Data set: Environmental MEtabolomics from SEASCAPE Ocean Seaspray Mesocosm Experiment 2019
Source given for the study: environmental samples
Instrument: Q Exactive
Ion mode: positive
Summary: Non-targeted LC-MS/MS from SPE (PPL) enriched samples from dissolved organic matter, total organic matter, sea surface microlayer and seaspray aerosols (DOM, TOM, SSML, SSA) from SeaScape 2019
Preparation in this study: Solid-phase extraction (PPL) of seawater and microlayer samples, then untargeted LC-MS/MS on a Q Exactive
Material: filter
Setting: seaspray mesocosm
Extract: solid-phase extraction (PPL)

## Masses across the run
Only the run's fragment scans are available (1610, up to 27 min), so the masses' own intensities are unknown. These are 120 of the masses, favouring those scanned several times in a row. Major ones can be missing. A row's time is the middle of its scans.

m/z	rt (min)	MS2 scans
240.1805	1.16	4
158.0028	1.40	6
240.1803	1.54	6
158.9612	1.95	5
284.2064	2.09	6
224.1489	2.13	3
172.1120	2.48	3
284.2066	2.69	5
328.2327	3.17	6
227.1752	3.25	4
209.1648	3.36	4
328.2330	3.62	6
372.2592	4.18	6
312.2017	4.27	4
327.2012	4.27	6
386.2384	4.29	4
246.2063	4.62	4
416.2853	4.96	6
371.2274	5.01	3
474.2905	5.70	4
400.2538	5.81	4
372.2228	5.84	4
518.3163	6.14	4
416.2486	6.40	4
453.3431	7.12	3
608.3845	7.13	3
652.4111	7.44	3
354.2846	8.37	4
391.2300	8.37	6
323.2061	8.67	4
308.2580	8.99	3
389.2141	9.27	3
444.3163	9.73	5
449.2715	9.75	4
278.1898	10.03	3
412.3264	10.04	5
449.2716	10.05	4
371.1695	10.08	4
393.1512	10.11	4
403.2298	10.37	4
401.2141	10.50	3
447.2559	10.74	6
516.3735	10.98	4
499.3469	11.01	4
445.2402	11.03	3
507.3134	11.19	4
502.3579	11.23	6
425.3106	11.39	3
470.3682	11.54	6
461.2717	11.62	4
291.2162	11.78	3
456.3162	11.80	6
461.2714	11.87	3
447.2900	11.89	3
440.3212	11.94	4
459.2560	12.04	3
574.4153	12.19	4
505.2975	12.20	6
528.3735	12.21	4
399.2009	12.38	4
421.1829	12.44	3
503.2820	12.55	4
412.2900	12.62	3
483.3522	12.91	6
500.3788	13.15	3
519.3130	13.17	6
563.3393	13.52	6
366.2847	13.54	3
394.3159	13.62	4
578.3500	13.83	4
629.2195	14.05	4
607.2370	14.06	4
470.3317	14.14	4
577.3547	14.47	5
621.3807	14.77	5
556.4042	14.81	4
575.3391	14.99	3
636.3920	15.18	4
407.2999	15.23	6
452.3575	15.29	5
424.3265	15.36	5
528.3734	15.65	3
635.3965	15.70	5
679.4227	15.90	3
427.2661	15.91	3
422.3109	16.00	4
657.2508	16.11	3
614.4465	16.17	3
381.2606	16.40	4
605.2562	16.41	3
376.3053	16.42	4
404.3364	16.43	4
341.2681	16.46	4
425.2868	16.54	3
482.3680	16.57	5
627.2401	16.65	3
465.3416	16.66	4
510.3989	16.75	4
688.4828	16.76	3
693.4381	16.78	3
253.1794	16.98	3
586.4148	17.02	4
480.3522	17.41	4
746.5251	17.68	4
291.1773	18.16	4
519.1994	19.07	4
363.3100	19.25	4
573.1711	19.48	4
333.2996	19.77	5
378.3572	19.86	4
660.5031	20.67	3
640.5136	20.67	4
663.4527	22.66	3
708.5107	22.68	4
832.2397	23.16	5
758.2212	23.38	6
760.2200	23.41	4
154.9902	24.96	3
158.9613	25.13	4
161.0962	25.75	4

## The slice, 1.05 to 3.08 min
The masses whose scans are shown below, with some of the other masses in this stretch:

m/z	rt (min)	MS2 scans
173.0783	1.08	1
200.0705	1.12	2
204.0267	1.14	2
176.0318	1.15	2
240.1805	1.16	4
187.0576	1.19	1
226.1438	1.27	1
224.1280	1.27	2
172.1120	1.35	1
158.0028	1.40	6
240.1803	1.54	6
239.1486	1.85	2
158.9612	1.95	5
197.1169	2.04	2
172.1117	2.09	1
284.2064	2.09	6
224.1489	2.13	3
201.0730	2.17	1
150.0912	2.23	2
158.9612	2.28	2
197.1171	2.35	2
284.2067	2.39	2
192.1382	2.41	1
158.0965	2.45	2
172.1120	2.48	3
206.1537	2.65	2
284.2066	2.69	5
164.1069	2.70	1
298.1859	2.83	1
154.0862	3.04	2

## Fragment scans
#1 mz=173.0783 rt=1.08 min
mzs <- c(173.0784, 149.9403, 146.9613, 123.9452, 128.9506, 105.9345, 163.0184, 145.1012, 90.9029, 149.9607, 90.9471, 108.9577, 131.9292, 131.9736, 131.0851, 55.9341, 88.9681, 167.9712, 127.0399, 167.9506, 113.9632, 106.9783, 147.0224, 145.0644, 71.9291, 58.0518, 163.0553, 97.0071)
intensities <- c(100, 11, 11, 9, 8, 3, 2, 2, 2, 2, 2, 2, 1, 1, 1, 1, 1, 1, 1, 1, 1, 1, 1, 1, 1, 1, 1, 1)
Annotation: Likely inorganic or metal-containing ion.

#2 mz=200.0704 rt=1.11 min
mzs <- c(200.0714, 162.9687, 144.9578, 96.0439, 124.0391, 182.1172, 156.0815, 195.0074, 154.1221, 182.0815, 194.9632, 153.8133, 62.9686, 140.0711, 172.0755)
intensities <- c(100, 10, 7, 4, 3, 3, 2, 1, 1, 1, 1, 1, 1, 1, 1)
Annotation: Tentative composition C12H10NO2+. A better scan would help confirm this.

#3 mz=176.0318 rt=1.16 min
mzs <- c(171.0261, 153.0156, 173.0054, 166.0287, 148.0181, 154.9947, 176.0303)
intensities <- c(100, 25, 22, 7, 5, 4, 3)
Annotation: Tentative composition C7H7NNaO3+. This ion alone may not settle the call. Much of the strong signal is not assigned to this ion.

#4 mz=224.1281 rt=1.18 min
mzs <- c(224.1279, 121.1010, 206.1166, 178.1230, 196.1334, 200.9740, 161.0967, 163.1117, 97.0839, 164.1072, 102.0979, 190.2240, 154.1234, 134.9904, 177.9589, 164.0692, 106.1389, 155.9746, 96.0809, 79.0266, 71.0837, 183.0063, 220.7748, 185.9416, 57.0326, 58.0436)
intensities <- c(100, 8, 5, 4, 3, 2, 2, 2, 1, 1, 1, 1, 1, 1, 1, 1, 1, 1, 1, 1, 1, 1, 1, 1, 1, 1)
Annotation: Composition C12H18NO3+; not identified further.
Annotated peaks:
- 224.1279 = C12H18NO3+ (precursor)
- 206.1166 = C12H16NO2+
- 196.1334 = C11H18NO2+
- 178.1230 = C11H16NO+
- 164.1072 = C10H14NO+
- 163.1117 = C11H15O+
- 161.0967 = C11H13O+
- 121.1010 = C9H13+
- 96.0809 = C6H10N+
- 57.0326 = C3H5O+

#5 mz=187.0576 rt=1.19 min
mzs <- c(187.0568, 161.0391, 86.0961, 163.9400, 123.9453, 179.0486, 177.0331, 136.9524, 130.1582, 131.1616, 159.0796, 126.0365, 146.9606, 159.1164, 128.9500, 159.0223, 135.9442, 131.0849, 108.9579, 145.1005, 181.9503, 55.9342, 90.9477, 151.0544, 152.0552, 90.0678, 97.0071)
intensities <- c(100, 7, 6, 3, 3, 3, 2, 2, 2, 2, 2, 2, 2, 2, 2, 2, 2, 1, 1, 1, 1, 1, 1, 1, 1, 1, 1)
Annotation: Likely inorganic or metal-containing ion. A better scan would help confirm this.

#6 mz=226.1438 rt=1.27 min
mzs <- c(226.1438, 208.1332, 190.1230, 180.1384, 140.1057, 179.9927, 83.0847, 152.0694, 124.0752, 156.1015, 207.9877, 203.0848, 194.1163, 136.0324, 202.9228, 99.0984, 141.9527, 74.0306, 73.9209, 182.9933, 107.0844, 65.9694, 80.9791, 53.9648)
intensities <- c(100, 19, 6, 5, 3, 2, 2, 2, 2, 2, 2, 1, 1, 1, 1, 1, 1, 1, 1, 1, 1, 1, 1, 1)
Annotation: Composition C12H20NO3+; not identified further.
Annotated peaks:
- 226.1438 = C12H20NO3+ (precursor)
- 208.1332 = C12H18NO2+
- 194.1163 = C11H16NO2+
- 190.1230 = C12H16NO+
- 180.1384 = C11H18NO+
- 156.1015 = C8H14NO2+
- 152.0694 = C8H10NO2+
- 140.1057 = C8H14NO+
- 124.0752 = C7H10NO+
- 107.0844 = C8H11+
- 83.0847 = C6H11+

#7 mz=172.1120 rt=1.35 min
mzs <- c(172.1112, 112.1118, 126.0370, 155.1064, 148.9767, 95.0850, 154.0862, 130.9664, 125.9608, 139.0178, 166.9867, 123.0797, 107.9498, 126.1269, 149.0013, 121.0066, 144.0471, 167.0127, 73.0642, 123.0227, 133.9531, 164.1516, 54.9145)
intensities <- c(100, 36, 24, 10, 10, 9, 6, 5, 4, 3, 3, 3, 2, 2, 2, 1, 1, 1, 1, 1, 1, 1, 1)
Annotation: No confident formula. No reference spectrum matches.

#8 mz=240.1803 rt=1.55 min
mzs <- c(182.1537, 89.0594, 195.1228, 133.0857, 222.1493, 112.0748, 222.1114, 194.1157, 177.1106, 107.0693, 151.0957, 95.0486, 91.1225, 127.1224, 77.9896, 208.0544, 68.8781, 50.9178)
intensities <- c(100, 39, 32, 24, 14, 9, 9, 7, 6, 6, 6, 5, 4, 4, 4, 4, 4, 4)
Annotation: Tentative composition C10H26NO5+.

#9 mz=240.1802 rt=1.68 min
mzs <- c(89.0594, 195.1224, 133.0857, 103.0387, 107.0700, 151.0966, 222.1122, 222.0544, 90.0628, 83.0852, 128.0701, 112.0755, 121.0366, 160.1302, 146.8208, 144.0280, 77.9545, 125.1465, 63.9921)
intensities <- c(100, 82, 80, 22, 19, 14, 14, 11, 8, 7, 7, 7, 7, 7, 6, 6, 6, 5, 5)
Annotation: Likely formula C10H22O5 ([M+NH4]+, ion C10H26NO5+).
Possible structures for C10H22O5 [M+NH4]+ (probability):
- 3,6,9,12-Tetraoxatetradecan-1-ol, CCOCCOCCOCCOCCO, p=0.43
- none of these, p=0.57
Annotated peaks:
- 195.1224 = C8H19O5+
- 151.0966 = C6H15O4+
- 107.0700 = C4H11O3+
- 103.0387 = C4H7O3+
- 89.0594 = C4H9O2+
- 83.0852 = C6H11+

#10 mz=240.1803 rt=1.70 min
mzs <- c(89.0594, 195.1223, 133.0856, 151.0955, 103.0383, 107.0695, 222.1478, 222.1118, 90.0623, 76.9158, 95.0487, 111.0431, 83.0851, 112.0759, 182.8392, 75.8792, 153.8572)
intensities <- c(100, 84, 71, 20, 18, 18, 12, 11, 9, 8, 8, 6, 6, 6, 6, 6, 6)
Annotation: Likely formula C10H22O5 ([M+NH4]+, ion C10H26NO5+).
Possible structures for C10H22O5 [M+NH4]+ (probability):
- 3,6,9,12-Tetraoxatetradecan-1-ol, CCOCCOCCOCCOCCO, p=0.43
- none of these, p=0.57
Annotated peaks:
- 195.1223 = C8H19O5+
- 151.0955 = C6H15O4+
- 111.0431 = C6H7O2+
- 107.0695 = C4H11O3+
- 103.0383 = C4H7O3+
- 95.0487 = C6H7O+
- 89.0594 = C4H9O2+
- 83.0851 = C6H11+

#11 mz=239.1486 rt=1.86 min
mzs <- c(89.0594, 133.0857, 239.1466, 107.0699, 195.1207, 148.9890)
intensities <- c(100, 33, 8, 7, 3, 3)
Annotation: Composition C10H23O6+; not identified further. Class: Organooxygen compounds. Possibly formed in the source.
Annotated peaks:
- 239.1466 = C10H23O6+ (precursor)
- 133.0857 = C6H13O3+
- 107.0699 = C4H11O3+
- 89.0594 = C4H9O2+

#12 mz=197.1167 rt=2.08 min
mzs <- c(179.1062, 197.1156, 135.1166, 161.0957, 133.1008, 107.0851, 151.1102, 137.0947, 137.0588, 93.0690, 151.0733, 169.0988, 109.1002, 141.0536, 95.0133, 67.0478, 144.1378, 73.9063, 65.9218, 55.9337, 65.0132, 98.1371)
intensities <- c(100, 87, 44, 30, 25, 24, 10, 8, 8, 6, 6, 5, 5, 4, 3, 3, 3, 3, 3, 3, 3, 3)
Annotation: C11H16O3, seen as [M+H]+. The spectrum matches Loliolide, CC1(C)CC(O)CC2(C)OC(=O)C=C12 (MSI level 2).
Annotated peaks:
- 197.1156 = C11H17O3+ (precursor)
- 179.1062 = C11H15O2+
- 161.0957 = C11H13O+
- 137.0588 = C8H9O2+
- 135.1166 = C10H15+
- 133.1008 = C10H13+
- 109.1002 = C8H13+
- 107.0851 = C8H11+
- 93.0690 = C7H9+

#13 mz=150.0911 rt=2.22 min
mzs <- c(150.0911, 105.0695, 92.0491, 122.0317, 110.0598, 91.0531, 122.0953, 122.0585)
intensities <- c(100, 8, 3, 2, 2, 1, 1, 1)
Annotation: Composition C9H12NO+; not identified further.
Annotated peaks:
- 150.0911 = C9H12NO+ (precursor)
- 122.0953 = C8H12N+
- 110.0598 = C6H8NO+
- 105.0695 = C8H9+
- 92.0491 = C6H6N+
- 91.0531 = C7H7+

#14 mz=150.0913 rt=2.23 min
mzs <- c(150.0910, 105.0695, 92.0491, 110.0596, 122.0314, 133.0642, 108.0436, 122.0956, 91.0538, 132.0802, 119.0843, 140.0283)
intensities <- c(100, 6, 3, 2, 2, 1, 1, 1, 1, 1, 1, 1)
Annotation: Composition C9H12NO+; not identified further.
Annotated peaks:
- 150.0910 = C9H12NO+ (precursor)
- 133.0642 = C9H9O+
- 132.0802 = C9H10N+
- 122.0956 = C8H12N+
- 110.0596 = C6H8NO+
- 108.0436 = C6H6NO+
- 105.0695 = C8H9+
- 92.0491 = C6H6N+
- 91.0538 = C7H7+

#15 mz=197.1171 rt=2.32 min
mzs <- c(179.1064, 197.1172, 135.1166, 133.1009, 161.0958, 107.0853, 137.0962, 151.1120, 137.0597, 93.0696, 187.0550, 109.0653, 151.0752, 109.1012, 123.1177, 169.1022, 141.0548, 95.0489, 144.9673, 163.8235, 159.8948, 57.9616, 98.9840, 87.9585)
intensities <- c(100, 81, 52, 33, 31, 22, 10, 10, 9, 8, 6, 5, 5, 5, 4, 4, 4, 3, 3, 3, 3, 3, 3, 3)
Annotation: Neutral formula C11H16O3 ([M+H]+); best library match Loliolide, SMILES CC1(C)CC(O)CC2(C)OC(=O)C=C12.
Annotated peaks:
- 197.1172 = C11H17O3+ (precursor)
- 179.1064 = C11H15O2+
- 161.0958 = C11H13O+
- 151.1120 = C10H15O+
- 151.0752 = C9H11O2+
- 137.0962 = C9H13O+
- 137.0597 = C8H9O2+
- 135.1166 = C10H15+
- 133.1009 = C10H13+
- 109.1012 = C8H13+
- 109.0653 = C7H9O+
- 107.0853 = C8H11+
- 95.0489 = C6H7O+
- 93.0696 = C7H9+

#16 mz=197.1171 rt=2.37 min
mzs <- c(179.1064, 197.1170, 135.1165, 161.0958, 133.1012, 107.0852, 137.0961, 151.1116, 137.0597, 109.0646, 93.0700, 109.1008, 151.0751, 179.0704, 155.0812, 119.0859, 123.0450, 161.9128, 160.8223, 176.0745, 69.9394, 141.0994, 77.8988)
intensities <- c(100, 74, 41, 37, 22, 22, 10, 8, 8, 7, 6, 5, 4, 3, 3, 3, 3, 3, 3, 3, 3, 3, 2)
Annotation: Loliolide, C11H16O3, [M+H]+, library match (level 2). SMILES CC1(C)CC(O)CC2(C)OC(=O)C=C12.
Annotated peaks:
- 197.1170 = C11H17O3+ (precursor)
- 179.1064 = C11H15O2+
- 161.0958 = C11H13O+
- 151.1116 = C10H15O+
- 151.0751 = C9H11O2+
- 137.0961 = C9H13O+
- 137.0597 = C8H9O2+
- 135.1165 = C10H15+
- 133.1012 = C10H13+
- 119.0859 = C9H11+
- 109.1008 = C8H13+
- 109.0646 = C7H9O+
- 107.0852 = C8H11+
- 93.0700 = C7H9+

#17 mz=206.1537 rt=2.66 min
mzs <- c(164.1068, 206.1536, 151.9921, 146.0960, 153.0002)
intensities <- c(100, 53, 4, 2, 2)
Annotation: Composition C13H20NO+; not identified further.
Annotated peaks:
- 206.1536 = C13H20NO+ (precursor)
- 164.1068 = C10H14NO+

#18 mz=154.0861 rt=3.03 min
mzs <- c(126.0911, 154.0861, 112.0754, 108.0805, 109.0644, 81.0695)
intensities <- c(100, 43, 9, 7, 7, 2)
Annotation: Composition C8H12NO2+; not identified further.
Annotated peaks:
- 154.0861 = C8H12NO2+ (precursor)
- 126.0911 = C7H12NO+
- 112.0754 = C6H10NO+
- 109.0644 = C7H9O+
- 108.0805 = C7H10N+

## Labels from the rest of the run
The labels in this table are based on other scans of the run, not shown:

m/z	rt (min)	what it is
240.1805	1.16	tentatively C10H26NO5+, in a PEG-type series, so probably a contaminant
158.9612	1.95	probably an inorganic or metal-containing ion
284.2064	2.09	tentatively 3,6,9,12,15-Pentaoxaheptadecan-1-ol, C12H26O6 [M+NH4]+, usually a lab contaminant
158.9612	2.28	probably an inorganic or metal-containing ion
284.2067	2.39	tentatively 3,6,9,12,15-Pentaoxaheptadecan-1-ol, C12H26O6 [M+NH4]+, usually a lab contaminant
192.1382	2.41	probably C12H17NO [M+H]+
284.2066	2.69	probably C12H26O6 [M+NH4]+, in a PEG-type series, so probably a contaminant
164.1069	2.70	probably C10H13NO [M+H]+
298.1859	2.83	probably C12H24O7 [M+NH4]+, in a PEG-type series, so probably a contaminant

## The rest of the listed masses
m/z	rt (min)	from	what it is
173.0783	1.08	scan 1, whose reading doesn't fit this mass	unassigned
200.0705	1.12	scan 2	tentatively C12H10NO2+
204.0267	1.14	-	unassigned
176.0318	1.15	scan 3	tentatively C7H7NNaO3+ (the spectrum may be mixed)
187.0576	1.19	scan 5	probably an inorganic or metal-containing ion
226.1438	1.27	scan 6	C12H20NO3+
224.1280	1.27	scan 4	C12H18NO3+
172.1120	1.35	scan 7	unassigned
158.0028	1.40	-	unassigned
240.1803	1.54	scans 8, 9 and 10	probably C10H22O5 [M+NH4]+, in a PEG-type series, so probably a contaminant
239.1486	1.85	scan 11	C10H23O6+
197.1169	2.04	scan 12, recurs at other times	putatively Loliolide, C11H16O3 [M+H]+ (perhaps background, or a peak's tail)
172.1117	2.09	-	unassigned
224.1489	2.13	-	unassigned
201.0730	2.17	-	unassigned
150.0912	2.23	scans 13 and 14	C9H12NO+
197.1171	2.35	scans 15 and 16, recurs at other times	putatively Loliolide, C11H16O3 [M+H]+ (perhaps background, or a peak's tail)
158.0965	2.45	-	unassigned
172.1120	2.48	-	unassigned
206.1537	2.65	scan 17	C13H20NO+
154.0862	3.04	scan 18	C8H12NO2+